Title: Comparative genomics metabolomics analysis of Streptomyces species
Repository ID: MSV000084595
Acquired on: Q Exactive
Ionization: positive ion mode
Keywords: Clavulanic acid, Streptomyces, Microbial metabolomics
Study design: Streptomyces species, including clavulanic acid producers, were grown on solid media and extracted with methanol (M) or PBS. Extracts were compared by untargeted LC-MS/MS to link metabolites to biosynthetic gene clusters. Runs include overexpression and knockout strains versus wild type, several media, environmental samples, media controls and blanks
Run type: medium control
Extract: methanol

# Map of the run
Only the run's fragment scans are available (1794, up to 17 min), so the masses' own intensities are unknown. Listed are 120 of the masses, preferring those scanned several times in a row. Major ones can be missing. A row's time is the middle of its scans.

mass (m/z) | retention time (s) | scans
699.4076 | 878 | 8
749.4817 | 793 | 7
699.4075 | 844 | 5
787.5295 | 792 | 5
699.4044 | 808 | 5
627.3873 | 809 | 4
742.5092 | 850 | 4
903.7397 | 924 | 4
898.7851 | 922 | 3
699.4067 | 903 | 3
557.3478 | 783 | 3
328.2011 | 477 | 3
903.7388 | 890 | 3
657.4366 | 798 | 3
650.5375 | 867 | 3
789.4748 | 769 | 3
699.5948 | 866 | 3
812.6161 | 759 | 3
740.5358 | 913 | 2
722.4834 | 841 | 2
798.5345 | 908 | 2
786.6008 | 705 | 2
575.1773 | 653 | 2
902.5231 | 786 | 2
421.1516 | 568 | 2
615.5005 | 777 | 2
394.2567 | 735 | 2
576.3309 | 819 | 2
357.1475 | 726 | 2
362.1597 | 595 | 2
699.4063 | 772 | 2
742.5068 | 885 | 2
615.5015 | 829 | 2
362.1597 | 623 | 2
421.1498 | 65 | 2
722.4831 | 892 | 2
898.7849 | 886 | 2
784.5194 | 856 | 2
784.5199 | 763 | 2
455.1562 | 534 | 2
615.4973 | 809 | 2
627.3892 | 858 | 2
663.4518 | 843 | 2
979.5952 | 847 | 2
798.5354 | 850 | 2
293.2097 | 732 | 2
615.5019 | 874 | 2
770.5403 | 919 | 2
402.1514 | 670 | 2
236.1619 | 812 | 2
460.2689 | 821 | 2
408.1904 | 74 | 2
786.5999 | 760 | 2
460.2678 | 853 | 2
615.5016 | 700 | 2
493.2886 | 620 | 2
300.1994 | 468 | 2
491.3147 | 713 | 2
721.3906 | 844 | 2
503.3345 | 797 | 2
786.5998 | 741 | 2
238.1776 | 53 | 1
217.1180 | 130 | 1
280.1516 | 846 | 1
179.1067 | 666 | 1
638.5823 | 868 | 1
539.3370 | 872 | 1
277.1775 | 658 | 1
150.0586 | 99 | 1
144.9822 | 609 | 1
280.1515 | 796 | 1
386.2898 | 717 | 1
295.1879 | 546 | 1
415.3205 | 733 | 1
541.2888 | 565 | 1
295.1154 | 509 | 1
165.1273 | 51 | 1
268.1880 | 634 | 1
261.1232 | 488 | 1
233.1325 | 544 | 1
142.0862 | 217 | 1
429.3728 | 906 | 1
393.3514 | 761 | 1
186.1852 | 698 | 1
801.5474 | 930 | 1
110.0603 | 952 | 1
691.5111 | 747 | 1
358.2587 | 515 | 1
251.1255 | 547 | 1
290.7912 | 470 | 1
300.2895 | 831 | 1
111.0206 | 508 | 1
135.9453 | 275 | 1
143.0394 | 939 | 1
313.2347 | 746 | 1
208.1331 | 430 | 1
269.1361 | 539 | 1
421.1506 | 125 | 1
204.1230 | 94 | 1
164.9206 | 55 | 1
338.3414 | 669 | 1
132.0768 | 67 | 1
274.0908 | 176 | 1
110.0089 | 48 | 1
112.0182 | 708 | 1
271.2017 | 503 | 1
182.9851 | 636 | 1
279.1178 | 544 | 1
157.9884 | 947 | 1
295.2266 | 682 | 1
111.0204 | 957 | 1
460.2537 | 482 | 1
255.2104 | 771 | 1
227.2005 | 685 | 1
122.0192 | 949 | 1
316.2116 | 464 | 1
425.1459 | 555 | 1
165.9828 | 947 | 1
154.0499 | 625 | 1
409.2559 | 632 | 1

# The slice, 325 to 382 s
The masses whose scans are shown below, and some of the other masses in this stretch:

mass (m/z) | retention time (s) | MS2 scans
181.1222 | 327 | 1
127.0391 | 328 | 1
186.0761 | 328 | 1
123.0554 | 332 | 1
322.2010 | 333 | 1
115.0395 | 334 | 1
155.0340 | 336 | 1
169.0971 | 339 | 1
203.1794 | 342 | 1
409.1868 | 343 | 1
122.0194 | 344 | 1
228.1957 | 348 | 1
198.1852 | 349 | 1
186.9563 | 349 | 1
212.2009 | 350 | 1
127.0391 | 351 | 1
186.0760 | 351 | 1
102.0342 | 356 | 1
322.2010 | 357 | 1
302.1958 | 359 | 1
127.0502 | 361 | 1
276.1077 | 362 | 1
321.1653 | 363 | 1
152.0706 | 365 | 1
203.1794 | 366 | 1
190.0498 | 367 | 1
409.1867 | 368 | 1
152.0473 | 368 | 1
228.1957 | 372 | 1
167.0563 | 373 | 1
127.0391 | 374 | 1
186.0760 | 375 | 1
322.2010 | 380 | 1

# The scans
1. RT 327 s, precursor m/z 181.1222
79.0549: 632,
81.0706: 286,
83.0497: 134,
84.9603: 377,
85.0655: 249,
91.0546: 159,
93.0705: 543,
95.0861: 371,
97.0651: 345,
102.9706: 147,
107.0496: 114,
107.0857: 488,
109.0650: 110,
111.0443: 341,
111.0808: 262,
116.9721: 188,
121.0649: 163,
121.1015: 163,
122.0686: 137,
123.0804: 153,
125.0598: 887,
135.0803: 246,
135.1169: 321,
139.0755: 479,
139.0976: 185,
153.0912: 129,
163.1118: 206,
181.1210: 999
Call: Ion formula C11H17O2+; adduct and structure open. Estimated probability 1.00.
Peak assignments: 79.0549 C6H7+ | 81.0706 C6H9+ | 83.0497 C5H7O+ (loss of C6H10O) | 85.0655 C5H9O+ (loss of C6H8O) | 91.0546 C7H7+ (loss of C4H10O2) | 93.0705 C7H9+ (loss of C4H8O2) | 95.0861 C7H11+ (loss of C4H6O2) | 97.0651 C6H9O+ (loss of C5H8O) | 107.0496 C7H7O+ (loss of C4H10O) | 107.0857 C8H11+ (loss of C3H6O2) | 109.0650 C7H9O+ (loss of C4H8O) | 111.0443 C6H7O2+ (loss of C5H10) | 111.0808 C7H11O+ (loss of C4H6O) | 121.0649 C8H9O+ (loss of C3H8O) | 121.1015 C9H13+ (loss of C2H4O2) | 123.0804 C8H11O+ (loss of C3H6O) | 125.0598 C7H9O2+ (loss of C4H8) | 135.0803 C9H11O+ (loss of C2H6O) | 135.1169 C10H15+ (loss of CH2O2) | 139.0755 C8H11O2+ (loss of C3H6) | 153.0912 C9H13O2+ (loss of C2H4) | 163.1118 C11H15O+ (loss of H2O) | 181.1210 precursor

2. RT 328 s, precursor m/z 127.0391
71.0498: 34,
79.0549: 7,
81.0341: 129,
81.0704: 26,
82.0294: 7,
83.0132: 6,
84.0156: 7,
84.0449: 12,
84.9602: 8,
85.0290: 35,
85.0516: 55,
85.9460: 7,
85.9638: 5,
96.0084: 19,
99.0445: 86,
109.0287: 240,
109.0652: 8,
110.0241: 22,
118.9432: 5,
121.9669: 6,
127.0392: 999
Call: Ion formula C6H7O3+; adduct and structure open. Estimated probability 1.00.
Peak assignments: 71.0498 C4H7O+ (loss of C2O2) | 81.0341 C5H5O+ (loss of CH2O2) | 85.0290 C4H5O2+ (loss of C2H2O) | 99.0445 C5H7O2+ (loss of CO) | 109.0287 C6H5O2+ (loss of H2O) | 127.0392 precursor

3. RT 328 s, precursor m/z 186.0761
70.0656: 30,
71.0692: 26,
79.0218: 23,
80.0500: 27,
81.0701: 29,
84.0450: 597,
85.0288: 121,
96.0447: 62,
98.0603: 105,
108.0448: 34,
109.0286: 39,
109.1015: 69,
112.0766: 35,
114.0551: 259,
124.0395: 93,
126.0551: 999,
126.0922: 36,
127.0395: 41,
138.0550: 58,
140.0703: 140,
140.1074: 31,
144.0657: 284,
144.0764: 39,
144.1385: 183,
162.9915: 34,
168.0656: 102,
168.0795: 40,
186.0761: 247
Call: Ion formula C8H12NO4+; adduct and structure open. Estimated probability 1.00.
Peak assignments: 84.0450 C4H6NO+ | 85.0288 C4H5O2+ | 96.0447 C5H6NO+ (loss of C3H6O3) | 98.0603 C5H8NO+ (loss of C3H4O3) | 114.0551 C5H8NO2+ (loss of C3H4O2) | 124.0395 C6H6NO2+ (loss of C2H6O2) | 126.0551 C6H8NO2+ (loss of C2H4O2) | 127.0395 C6H7O3+ (loss of C2H5NO) | 138.0550 C7H8NO2+ (loss of CH4O2) | 140.0703 C7H10NO2+ (loss of CH2O2) | 144.0657 C6H10NO3+ (loss of C2H2O) | 168.0656 C8H10NO3+ (loss of H2O) | 186.0761 precursor
Candidates, with the chance of each: CC(=O)NC1C2OCC(O2)C(O)C1O as [M+H-H2O]+, p=0.06 | N-acetylglucosamine, CC(=O)NC1C(O)OC(CO)C(O)C1O as [M+H-2H2O]+, p=0.05 | CC(=O)NC1=CC(O)C(CO)OC1O as [M+H-H2O]+, p=0.03 | not listed, p=0.86

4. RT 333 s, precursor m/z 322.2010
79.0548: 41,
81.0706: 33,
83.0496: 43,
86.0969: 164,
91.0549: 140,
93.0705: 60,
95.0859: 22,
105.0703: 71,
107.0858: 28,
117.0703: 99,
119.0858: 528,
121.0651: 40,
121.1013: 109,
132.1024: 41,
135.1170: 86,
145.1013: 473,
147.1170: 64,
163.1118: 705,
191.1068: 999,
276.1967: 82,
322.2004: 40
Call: C18H27NO4, seen as [M+H]+. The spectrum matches CFA-L-isoleucine, CCC1C=C(C(=O)NC(C(=O)O)C(C)CC)C2CCC(=O)C2C1 (MSI level 2). Could also be CCC1CC2C(=O)CCC2C(C(=O)N=C(C(=O)O)C(C)CC)C1.
Peak assignments: 79.0548 C6H7+ | 81.0706 C6H9+ | 83.0496 C5H7O+ | 86.0969 C5H12N+ | 91.0549 C7H7+ | 93.0705 C7H9+ | 95.0859 C7H11+ | 105.0703 C8H9+ | 107.0858 C8H11+ | 117.0703 C9H9+ | 119.0858 C9H11+ | 121.0651 C8H9O+ | 121.1013 C9H13+ | 132.1024 C6H14NO2+ | 135.1170 C10H15+ | 145.1013 C11H13+ | 147.1170 C11H15+ | 163.1118 C11H15O+ | 191.1068 C12H15O2+ | 276.1967 C17H26NO2+ (loss of CH2O2) | 322.2004 precursor

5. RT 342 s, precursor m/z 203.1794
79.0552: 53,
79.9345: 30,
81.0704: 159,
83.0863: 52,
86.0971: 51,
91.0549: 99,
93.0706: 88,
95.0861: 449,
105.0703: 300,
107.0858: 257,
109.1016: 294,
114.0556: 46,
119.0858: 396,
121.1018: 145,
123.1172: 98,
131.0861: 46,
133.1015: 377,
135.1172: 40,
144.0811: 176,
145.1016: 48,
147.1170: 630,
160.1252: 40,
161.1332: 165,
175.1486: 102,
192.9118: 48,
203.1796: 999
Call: Ion formula C15H23+; adduct and structure open. Estimated probability 1.00.
Peak assignments: 79.0552 C6H7+ | 81.0704 C6H9+ | 83.0863 C6H11+ | 91.0549 C7H7+ | 93.0706 C7H9+ | 95.0861 C7H11+ | 105.0703 C8H9+ (loss of C7H14) | 107.0858 C8H11+ (loss of C7H12) | 109.1016 C8H13+ (loss of C7H10) | 119.0858 C9H11+ (loss of C6H12) | 121.1018 C9H13+ (loss of C6H10) | 123.1172 C9H15+ (loss of C6H8) | 131.0861 C10H11+ (loss of C5H12) | 133.1015 C10H13+ (loss of C5H10) | 135.1172 C10H15+ (loss of C5H8) | 145.1016 C11H13+ (loss of C4H10) | 147.1170 C11H15+ (loss of C4H8) | 161.1332 C12H17+ (loss of C3H6) | 175.1486 C13H19+ (loss of C2H4) | 203.1796 precursor

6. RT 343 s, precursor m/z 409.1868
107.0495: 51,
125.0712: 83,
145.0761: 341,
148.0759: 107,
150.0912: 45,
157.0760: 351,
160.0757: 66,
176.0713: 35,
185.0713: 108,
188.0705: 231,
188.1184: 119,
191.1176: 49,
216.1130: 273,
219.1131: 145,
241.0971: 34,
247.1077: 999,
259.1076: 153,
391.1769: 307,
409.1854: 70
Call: Ion C22H25N4O4+, likely [M+H]+ of C22H24N4O4; structure open. Estimated probability 0.99.
Peak assignments: 107.0495 C7H7O+ | 125.0712 C6H9N2O+ | 145.0761 C9H9N2+ | 148.0759 C9H10NO+ | 150.0912 C9H12NO+ | 157.0760 C10H9N2+ | 160.0757 C10H10NO+ | 185.0713 C11H9N2O+ | 188.0705 C11H10NO2+ | 188.1184 C11H14N3+ | 191.1176 C11H15N2O+ | 216.1130 C12H14N3O+ | 219.1131 C12H15N2O2+ | 247.1077 C13H15N2O3+ | 259.1076 C14H15N2O3+ | 391.1769 C22H23N4O3+ (loss of H2O) | 409.1854 precursor
Candidates for C22H24N4O4 [M+H]+, with the chance of each: CN1C(=O)C(O)(Cc2ccc(O)cc2)N(C)C(=O)C1Cc1c[nH]c2cccc(N)c12 (in silico), p=0.09 | CN1C(=O)C(O)(Cc2cccc(O)c2)N(C)C(=O)C1Cc1c[nH]c2cccc(N)c12 (in silico), p=0.03 | not listed, p=0.88

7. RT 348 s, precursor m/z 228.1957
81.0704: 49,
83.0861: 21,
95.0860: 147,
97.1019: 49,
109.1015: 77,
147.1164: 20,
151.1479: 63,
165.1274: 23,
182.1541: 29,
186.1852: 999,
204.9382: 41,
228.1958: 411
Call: Ion C13H26NO2+, likely [M+H]+ of C13H25NO2; structure open. Estimated probability 0.95.
Peak assignments: 81.0704 C6H9+ | 95.0860 C7H11+ | 97.1019 C7H13+ | 109.1015 C8H13+ | 151.1479 C11H19+ (loss of C2H7NO2) | 186.1852 C11H24NO+ (loss of C2H2O) | 228.1958 precursor
Candidates for C13H25NO2 [M+H]+, with the chance of each: N-(9-methyl-8-oxodecyl)acetamide, CC(=O)NCCCCCCCC(=O)C(C)C, p=0.14 | N-(10-oxoundecyl)acetamide, CC(=O)CCCCCCCCCNC(C)=O, p=0.13 | CCCC(O)CC1CCCC(CC(C)=O)N1, p=0.12 | N-(8-oxoundecyl)acetamide, CCCC(=O)CCCCCCCNC(C)=O, p=0.04 | not listed, p=0.57

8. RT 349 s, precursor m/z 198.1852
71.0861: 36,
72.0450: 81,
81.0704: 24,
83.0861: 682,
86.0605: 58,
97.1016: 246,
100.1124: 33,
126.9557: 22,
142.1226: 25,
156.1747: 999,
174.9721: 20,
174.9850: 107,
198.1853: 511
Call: Ion C12H24NO+, likely [M+H]+ of C12H23NO; structure open. Estimated probability 0.87.
Peak assignments: 72.0450 C3H6NO+ | 83.0861 C6H11+ | 86.0605 C4H8NO+ | 97.1016 C7H13+ | 156.1747 C10H22N+ (loss of C2H2O) | 198.1853 precursor

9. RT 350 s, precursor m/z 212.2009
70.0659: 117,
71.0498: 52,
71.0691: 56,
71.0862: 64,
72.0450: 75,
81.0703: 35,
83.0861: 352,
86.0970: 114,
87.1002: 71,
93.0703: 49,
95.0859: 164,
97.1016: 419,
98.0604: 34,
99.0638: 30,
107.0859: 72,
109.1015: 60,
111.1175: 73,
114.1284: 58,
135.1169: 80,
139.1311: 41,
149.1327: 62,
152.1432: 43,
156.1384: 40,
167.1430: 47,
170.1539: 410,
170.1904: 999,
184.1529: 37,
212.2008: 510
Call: Ion C13H26NO+, likely [M+H]+ of C13H25NO; structure open. Estimated probability 0.81.
Peak assignments: 70.0659 C4H8N+ | 71.0498 C4H7O+ | 71.0862 C5H11+ | 72.0450 C3H6NO+ | 83.0861 C6H11+ | 86.0970 C5H12N+ | 93.0703 C7H9+ | 95.0859 C7H11+ | 97.1016 C7H13+ | 107.0859 C8H11+ | 109.1015 C8H13+ | 111.1175 C8H15+ | 114.1284 C7H16N+ (loss of C6H10O) | 135.1169 C10H15+ | 149.1327 C11H17+ | 152.1432 C10H18N+ (loss of C3H8O) | 156.1384 C9H18NO+ (loss of C4H8) | 167.1430 C11H19O+ (loss of C2H7N) | 170.1539 C10H20NO+ (loss of C3H6) | 170.1904 C11H24N+ (loss of C2H2O) | 212.2008 precursor
Candidates for C13H25NO [M+H]+, with the chance of each: N-undec-10-enylacetamide, C=CCCCCCCCCCNC(C)=O, p=0.16 | not listed, p=0.84

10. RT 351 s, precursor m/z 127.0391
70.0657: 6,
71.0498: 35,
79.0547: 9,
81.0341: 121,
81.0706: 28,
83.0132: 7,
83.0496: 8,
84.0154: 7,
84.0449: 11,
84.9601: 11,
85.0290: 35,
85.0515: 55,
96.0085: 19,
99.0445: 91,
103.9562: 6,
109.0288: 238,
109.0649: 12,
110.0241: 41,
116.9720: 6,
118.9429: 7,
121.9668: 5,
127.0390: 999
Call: Ion formula C6H7O3+; adduct and structure open. Estimated probability 1.00.
Peak assignments: 71.0498 C4H7O+ (loss of C2O2) | 81.0341 C5H5O+ (loss of CH2O2) | 85.0290 C4H5O2+ (loss of C2H2O) | 99.0445 C5H7O2+ (loss of CO) | 109.0288 C6H5O2+ (loss of H2O) | 127.0390 precursor

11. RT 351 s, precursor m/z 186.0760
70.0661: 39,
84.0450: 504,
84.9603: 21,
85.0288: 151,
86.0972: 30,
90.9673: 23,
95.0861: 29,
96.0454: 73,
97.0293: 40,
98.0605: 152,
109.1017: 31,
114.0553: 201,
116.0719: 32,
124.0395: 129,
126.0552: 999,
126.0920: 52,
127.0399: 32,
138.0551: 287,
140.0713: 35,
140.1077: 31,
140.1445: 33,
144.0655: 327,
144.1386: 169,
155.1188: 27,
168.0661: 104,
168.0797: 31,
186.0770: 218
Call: Ion formula C8H12NO4+; adduct and structure open. Estimated probability 1.00.
Peak assignments: 84.0450 C4H6NO+ | 85.0288 C4H5O2+ | 96.0454 C5H6NO+ (loss of C3H6O3) | 98.0605 C5H8NO+ (loss of C3H4O3) | 114.0553 C5H8NO2+ (loss of C3H4O2) | 124.0395 C6H6NO2+ (loss of C2H6O2) | 126.0552 C6H8NO2+ (loss of C2H4O2) | 138.0551 C7H8NO2+ (loss of CH4O2) | 144.0655 C6H10NO3+ (loss of C2H2O) | 168.0661 C8H10NO3+ (loss of H2O) | 186.0770 precursor

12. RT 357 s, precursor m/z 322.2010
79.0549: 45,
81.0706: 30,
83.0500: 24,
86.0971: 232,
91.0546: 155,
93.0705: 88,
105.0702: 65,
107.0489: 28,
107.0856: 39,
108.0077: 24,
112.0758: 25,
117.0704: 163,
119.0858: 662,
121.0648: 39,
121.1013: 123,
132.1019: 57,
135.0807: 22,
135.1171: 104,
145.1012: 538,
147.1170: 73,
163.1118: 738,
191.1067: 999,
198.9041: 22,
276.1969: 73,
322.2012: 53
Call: CFA-L-isoleucine, C18H27NO4, [M+H]+, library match (level 2). SMILES CCC1C=C(C(=O)NC(C(=O)O)C(C)CC)C2CCC(=O)C2C1 Could also be CCC1CC2C(=O)CCC2C(C(=O)N=C(C(=O)O)C(C)CC)C1.
Peak assignments: 79.0549 C6H7+ | 81.0706 C6H9+ | 83.0500 C5H7O+ | 86.0971 C5H12N+ | 91.0546 C7H7+ | 93.0705 C7H9+ | 105.0702 C8H9+ | 107.0489 C7H7O+ | 107.0856 C8H11+ | 117.0704 C9H9+ | 119.0858 C9H11+ | 121.0648 C8H9O+ | 121.1013 C9H13+ | 132.1019 C6H14NO2+ | 135.0807 C9H11O+ | 135.1171 C10H15+ | 145.1012 C11H13+ | 147.1170 C11H15+ | 163.1118 C11H15O+ | 191.1067 C12H15O2+ | 276.1969 C17H26NO2+ (loss of CH2O2) | 322.2012 precursor

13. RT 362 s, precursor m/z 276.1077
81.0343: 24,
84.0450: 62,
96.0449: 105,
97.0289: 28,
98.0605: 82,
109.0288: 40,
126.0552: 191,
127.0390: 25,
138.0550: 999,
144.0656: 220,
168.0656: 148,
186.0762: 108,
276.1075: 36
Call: Ion formula C11H18NO7+; adduct and structure open. Estimated probability 1.00.
Peak assignments: 84.0450 C4H6NO+ | 96.0449 C5H6NO+ | 98.0605 C5H8NO+ | 109.0288 C6H5O2+ | 126.0552 C6H8NO2+ | 138.0550 C7H8NO2+ | 144.0656 C6H10NO3+ | 168.0656 C8H10NO3+ | 186.0762 C8H12NO4+ (loss of C3H6O3) | 276.1075 precursor

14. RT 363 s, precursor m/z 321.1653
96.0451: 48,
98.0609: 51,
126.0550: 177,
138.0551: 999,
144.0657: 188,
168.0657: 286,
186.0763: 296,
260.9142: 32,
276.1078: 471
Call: Ion formula C13H25N2O7+; adduct and structure open. Estimated probability 1.00.
Peak assignments: 96.0451 C5H6NO+ | 98.0609 C5H8NO+ | 126.0550 C6H8NO2+ | 138.0551 C7H8NO2+ | 144.0657 C6H10NO3+ | 168.0657 C8H10NO3+ | 186.0763 C8H12NO4+ | 276.1078 C11H18NO7+ (loss of C2H7N)

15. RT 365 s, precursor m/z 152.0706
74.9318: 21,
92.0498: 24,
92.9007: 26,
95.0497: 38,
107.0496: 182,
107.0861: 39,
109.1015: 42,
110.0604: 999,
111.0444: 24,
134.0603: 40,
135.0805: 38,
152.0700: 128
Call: Ion formula C8H10NO2+; adduct and structure open. Estimated probability 1.00.
Peak assignments: 107.0496 C7H7O+ (loss of CH3NO) | 110.0604 C6H8NO+ (loss of C2H2O) | 134.0603 C8H8NO+ (loss of H2O) | 152.0700 precursor

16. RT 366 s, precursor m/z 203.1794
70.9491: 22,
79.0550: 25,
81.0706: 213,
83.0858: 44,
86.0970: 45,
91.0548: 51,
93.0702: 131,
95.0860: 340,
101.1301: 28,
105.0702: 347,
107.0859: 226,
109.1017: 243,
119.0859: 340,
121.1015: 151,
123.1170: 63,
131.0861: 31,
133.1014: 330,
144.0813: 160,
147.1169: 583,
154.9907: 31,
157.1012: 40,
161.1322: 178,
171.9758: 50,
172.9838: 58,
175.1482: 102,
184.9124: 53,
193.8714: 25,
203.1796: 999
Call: Ion formula C15H23+; adduct and structure open. Estimated probability 1.00.
Peak assignments: 79.0550 C6H7+ | 81.0706 C6H9+ | 83.0858 C6H11+ | 91.0548 C7H7+ | 93.0702 C7H9+ | 95.0860 C7H11+ | 105.0702 C8H9+ (loss of C7H14) | 107.0859 C8H11+ (loss of C7H12) | 109.1017 C8H13+ (loss of C7H10) | 119.0859 C9H11+ (loss of C6H12) | 121.1015 C9H13+ (loss of C6H10) | 123.1170 C9H15+ (loss of C6H8) | 131.0861 C10H11+ (loss of C5H12) | 133.1014 C10H13+ (loss of C5H10) | 147.1169 C11H15+ (loss of C4H8) | 161.1322 C12H17+ (loss of C3H6) | 175.1482 C13H19+ (loss of C2H4) | 203.1796 precursor

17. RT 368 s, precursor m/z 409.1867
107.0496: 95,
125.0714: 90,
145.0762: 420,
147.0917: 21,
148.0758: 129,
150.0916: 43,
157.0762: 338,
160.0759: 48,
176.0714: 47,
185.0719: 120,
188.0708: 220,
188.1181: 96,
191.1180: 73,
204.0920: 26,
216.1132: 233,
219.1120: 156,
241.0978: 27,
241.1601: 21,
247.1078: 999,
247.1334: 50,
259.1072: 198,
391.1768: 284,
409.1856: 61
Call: Ion C22H25N4O4+, likely [M+H]+ of C22H24N4O4; structure open. Estimated probability 0.99. Class: Carboxylic acids and derivatives.
Peak assignments: 107.0496 C7H7O+ | 125.0714 C6H9N2O+ | 145.0762 C9H9N2+ | 148.0758 C9H10NO+ | 150.0916 C9H12NO+ | 157.0762 C10H9N2+ | 160.0759 C10H10NO+ | 176.0714 C10H10NO2+ | 185.0719 C11H9N2O+ | 188.0708 C11H10NO2+ | 188.1181 C11H14N3+ | 191.1180 C11H15N2O+ | 216.1132 C12H14N3O+ | 247.1078 C13H15N2O3+ | 247.1334 C15H19O3+ | 391.1768 C22H23N4O3+ (loss of H2O) | 409.1856 precursor
Candidates for C22H24N4O4 [M+H]+, with the chance of each: CN1C(=O)C(O)(Cc2ccc(O)cc2)N(C)C(=O)C1Cc1c[nH]c2cccc(N)c12 (in silico), p=0.09 | CN1C(=O)C(O)(Cc2cccc(O)c2)N(C)C(=O)C1Cc1c[nH]c2cccc(N)c12 (in silico), p=0.03 | not listed, p=0.88

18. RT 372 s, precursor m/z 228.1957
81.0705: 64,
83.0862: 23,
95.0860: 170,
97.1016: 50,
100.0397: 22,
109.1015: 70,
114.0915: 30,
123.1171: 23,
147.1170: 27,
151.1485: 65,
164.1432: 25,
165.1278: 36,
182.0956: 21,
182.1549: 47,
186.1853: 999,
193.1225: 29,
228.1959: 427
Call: Ion C13H26NO2+, likely [M+H]+ of C13H25NO2; structure open. Estimated probability 0.94.
Peak assignments: 81.0705 C6H9+ | 95.0860 C7H11+ | 97.1016 C7H13+ | 109.1015 C8H13+ | 151.1485 C11H19+ (loss of C2H7NO2) | 182.1549 C11H20NO+ (loss of C2H6O) | 186.1853 C11H24NO+ (loss of C2H2O) | 228.1959 precursor
Candidates for C13H25NO2 [M+H]+, with the chance of each: N-(9-methyl-8-oxodecyl)acetamide, CC(=O)NCCCCCCCC(=O)C(C)C, p=0.14 | N-(10-oxoundecyl)acetamide, CC(=O)CCCCCCCCCNC(C)=O, p=0.13 | CCCC(O)CC1CCCC(CC(C)=O)N1, p=0.12 | N-(8-oxoundecyl)acetamide, CCCC(=O)CCCCCCCNC(C)=O, p=0.04 | not listed, p=0.57

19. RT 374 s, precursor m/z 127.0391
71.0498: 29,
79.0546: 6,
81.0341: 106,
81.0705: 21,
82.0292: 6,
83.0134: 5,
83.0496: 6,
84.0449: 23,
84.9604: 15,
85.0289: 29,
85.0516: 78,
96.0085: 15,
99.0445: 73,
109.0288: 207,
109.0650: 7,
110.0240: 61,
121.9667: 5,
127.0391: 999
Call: Ion formula C6H7O3+; adduct and structure open. Estimated probability 1.00.
Peak assignments: 71.0498 C4H7O+ (loss of C2O2) | 81.0341 C5H5O+ (loss of CH2O2) | 85.0289 C4H5O2+ (loss of C2H2O) | 99.0445 C5H7O2+ (loss of CO) | 109.0288 C6H5O2+ (loss of H2O) | 127.0391 precursor

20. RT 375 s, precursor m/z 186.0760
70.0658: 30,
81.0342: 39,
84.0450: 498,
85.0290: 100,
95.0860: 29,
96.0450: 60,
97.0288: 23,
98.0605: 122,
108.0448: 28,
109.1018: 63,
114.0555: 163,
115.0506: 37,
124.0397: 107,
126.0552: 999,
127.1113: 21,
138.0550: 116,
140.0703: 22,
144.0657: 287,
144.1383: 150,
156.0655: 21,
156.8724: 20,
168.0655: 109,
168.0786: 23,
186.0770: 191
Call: Ion formula C8H12NO4+; adduct and structure open. Estimated probability 1.00.
Peak assignments: 84.0450 C4H6NO+ | 85.0290 C4H5O2+ | 96.0450 C5H6NO+ (loss of C3H6O3) | 98.0605 C5H8NO+ (loss of C3H4O3) | 114.0555 C5H8NO2+ (loss of C3H4O2) | 124.0397 C6H6NO2+ (loss of C2H6O2) | 126.0552 C6H8NO2+ (loss of C2H4O2) | 138.0550 C7H8NO2+ (loss of CH4O2) | 144.0657 C6H10NO3+ (loss of C2H2O) | 168.0655 C8H10NO3+ (loss of H2O) | 186.0770 precursor
Candidates, with the chance of each: CC(=O)NC1C2OCC(O2)C(O)C1O as [M+H-H2O]+, p=0.06 | N-acetylglucosamine, CC(=O)NC1C(O)OC(CO)C(O)C1O as [M+H-2H2O]+, p=0.05 | CC(=O)NC1=CC(O)C(CO)OC1O as [M+H-H2O]+, p=0.03 | not listed, p=0.86

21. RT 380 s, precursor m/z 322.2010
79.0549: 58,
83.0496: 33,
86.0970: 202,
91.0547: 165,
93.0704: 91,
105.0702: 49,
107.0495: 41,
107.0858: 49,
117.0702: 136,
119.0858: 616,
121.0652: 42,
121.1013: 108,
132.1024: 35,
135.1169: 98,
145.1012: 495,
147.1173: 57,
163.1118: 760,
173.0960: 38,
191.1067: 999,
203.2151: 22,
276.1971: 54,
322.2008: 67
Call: Level 2: CFA-L-isoleucine | C18H27NO4 | [M+H]+ | CCC1C=C(C(=O)NC(C(=O)O)C(C)CC)C2CCC(=O)C2C1 The spectrum does not separate it from CCC1CC2C(=O)CCC2C(C(=O)N=C(C(=O)O)C(C)CC)C1.
Peak assignments: 79.0549 C6H7+ | 83.0496 C5H7O+ | 86.0970 C5H12N+ | 91.0547 C7H7+ | 93.0704 C7H9+ | 105.0702 C8H9+ | 107.0495 C7H7O+ | 107.0858 C8H11+ | 117.0702 C9H9+ | 119.0858 C9H11+ | 121.0652 C8H9O+ | 121.1013 C9H13+ | 132.1024 C6H14NO2+ | 135.1169 C10H15+ | 145.1012 C11H13+ | 147.1173 C11H15+ | 163.1118 C11H15O+ | 173.0960 C12H13O+ | 191.1067 C12H15O2+ | 276.1971 C17H26NO2+ (loss of CH2O2) | 322.2008 precursor

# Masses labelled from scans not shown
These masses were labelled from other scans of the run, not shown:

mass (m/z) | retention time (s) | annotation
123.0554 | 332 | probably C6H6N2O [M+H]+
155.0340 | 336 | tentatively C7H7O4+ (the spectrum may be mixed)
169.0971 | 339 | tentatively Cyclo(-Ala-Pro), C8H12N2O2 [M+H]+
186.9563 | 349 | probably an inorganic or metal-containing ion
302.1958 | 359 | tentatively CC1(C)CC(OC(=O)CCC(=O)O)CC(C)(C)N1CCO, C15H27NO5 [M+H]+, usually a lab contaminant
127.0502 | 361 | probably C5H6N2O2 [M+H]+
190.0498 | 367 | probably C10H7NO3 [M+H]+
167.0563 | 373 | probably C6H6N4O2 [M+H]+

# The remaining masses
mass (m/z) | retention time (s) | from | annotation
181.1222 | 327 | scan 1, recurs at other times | C11H17O2+ (perhaps background, or a peak's tail)
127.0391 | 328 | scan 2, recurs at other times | C6H7O3+ (perhaps background, or a peak's tail)
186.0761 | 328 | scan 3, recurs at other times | C8H12NO4+ (perhaps background, or a peak's tail)
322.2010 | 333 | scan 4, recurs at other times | putatively CFA-L-isoleucine or an isomer, C18H27NO4 [M+H]+ (perhaps background, or a peak's tail)
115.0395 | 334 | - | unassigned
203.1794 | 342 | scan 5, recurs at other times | C15H23+ (perhaps background, or a peak's tail)
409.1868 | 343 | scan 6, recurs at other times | probably C22H24N4O4 [M+H]+ (perhaps background, or a peak's tail)
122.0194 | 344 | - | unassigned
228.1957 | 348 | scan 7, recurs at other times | probably C13H25NO2 [M+H]+ (perhaps background, or a peak's tail)
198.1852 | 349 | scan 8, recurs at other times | probably C12H23NO [M+H]+ (perhaps background, or a peak's tail)
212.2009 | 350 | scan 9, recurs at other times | probably C13H25NO [M+H]+ (perhaps background, or a peak's tail)
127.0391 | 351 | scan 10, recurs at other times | C6H7O3+ (perhaps background, or a peak's tail)
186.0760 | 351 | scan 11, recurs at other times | C8H12NO4+ (perhaps background, or a peak's tail)
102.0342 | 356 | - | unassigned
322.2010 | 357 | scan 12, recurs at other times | putatively CFA-L-isoleucine or an isomer, C18H27NO4 [M+H]+ (perhaps background, or a peak's tail)
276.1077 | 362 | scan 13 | C11H18NO7+
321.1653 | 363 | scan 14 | C13H25N2O7+
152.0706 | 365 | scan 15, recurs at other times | C8H10NO2+ (perhaps background, or a peak's tail)
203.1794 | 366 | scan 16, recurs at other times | C15H23+ (perhaps background, or a peak's tail)
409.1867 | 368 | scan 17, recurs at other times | probably C22H24N4O4 [M+H]+ (perhaps background, or a peak's tail)
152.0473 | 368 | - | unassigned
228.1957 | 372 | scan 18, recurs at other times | probably C13H25NO2 [M+H]+ (perhaps background, or a peak's tail)
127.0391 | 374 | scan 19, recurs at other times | C6H7O3+ (perhaps background, or a peak's tail)
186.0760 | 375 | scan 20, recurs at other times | C8H12NO4+ (perhaps background, or a peak's tail)
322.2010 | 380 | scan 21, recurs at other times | putatively CFA-L-isoleucine or an isomer, C18H27NO4 [M+H]+ (perhaps background, or a peak's tail)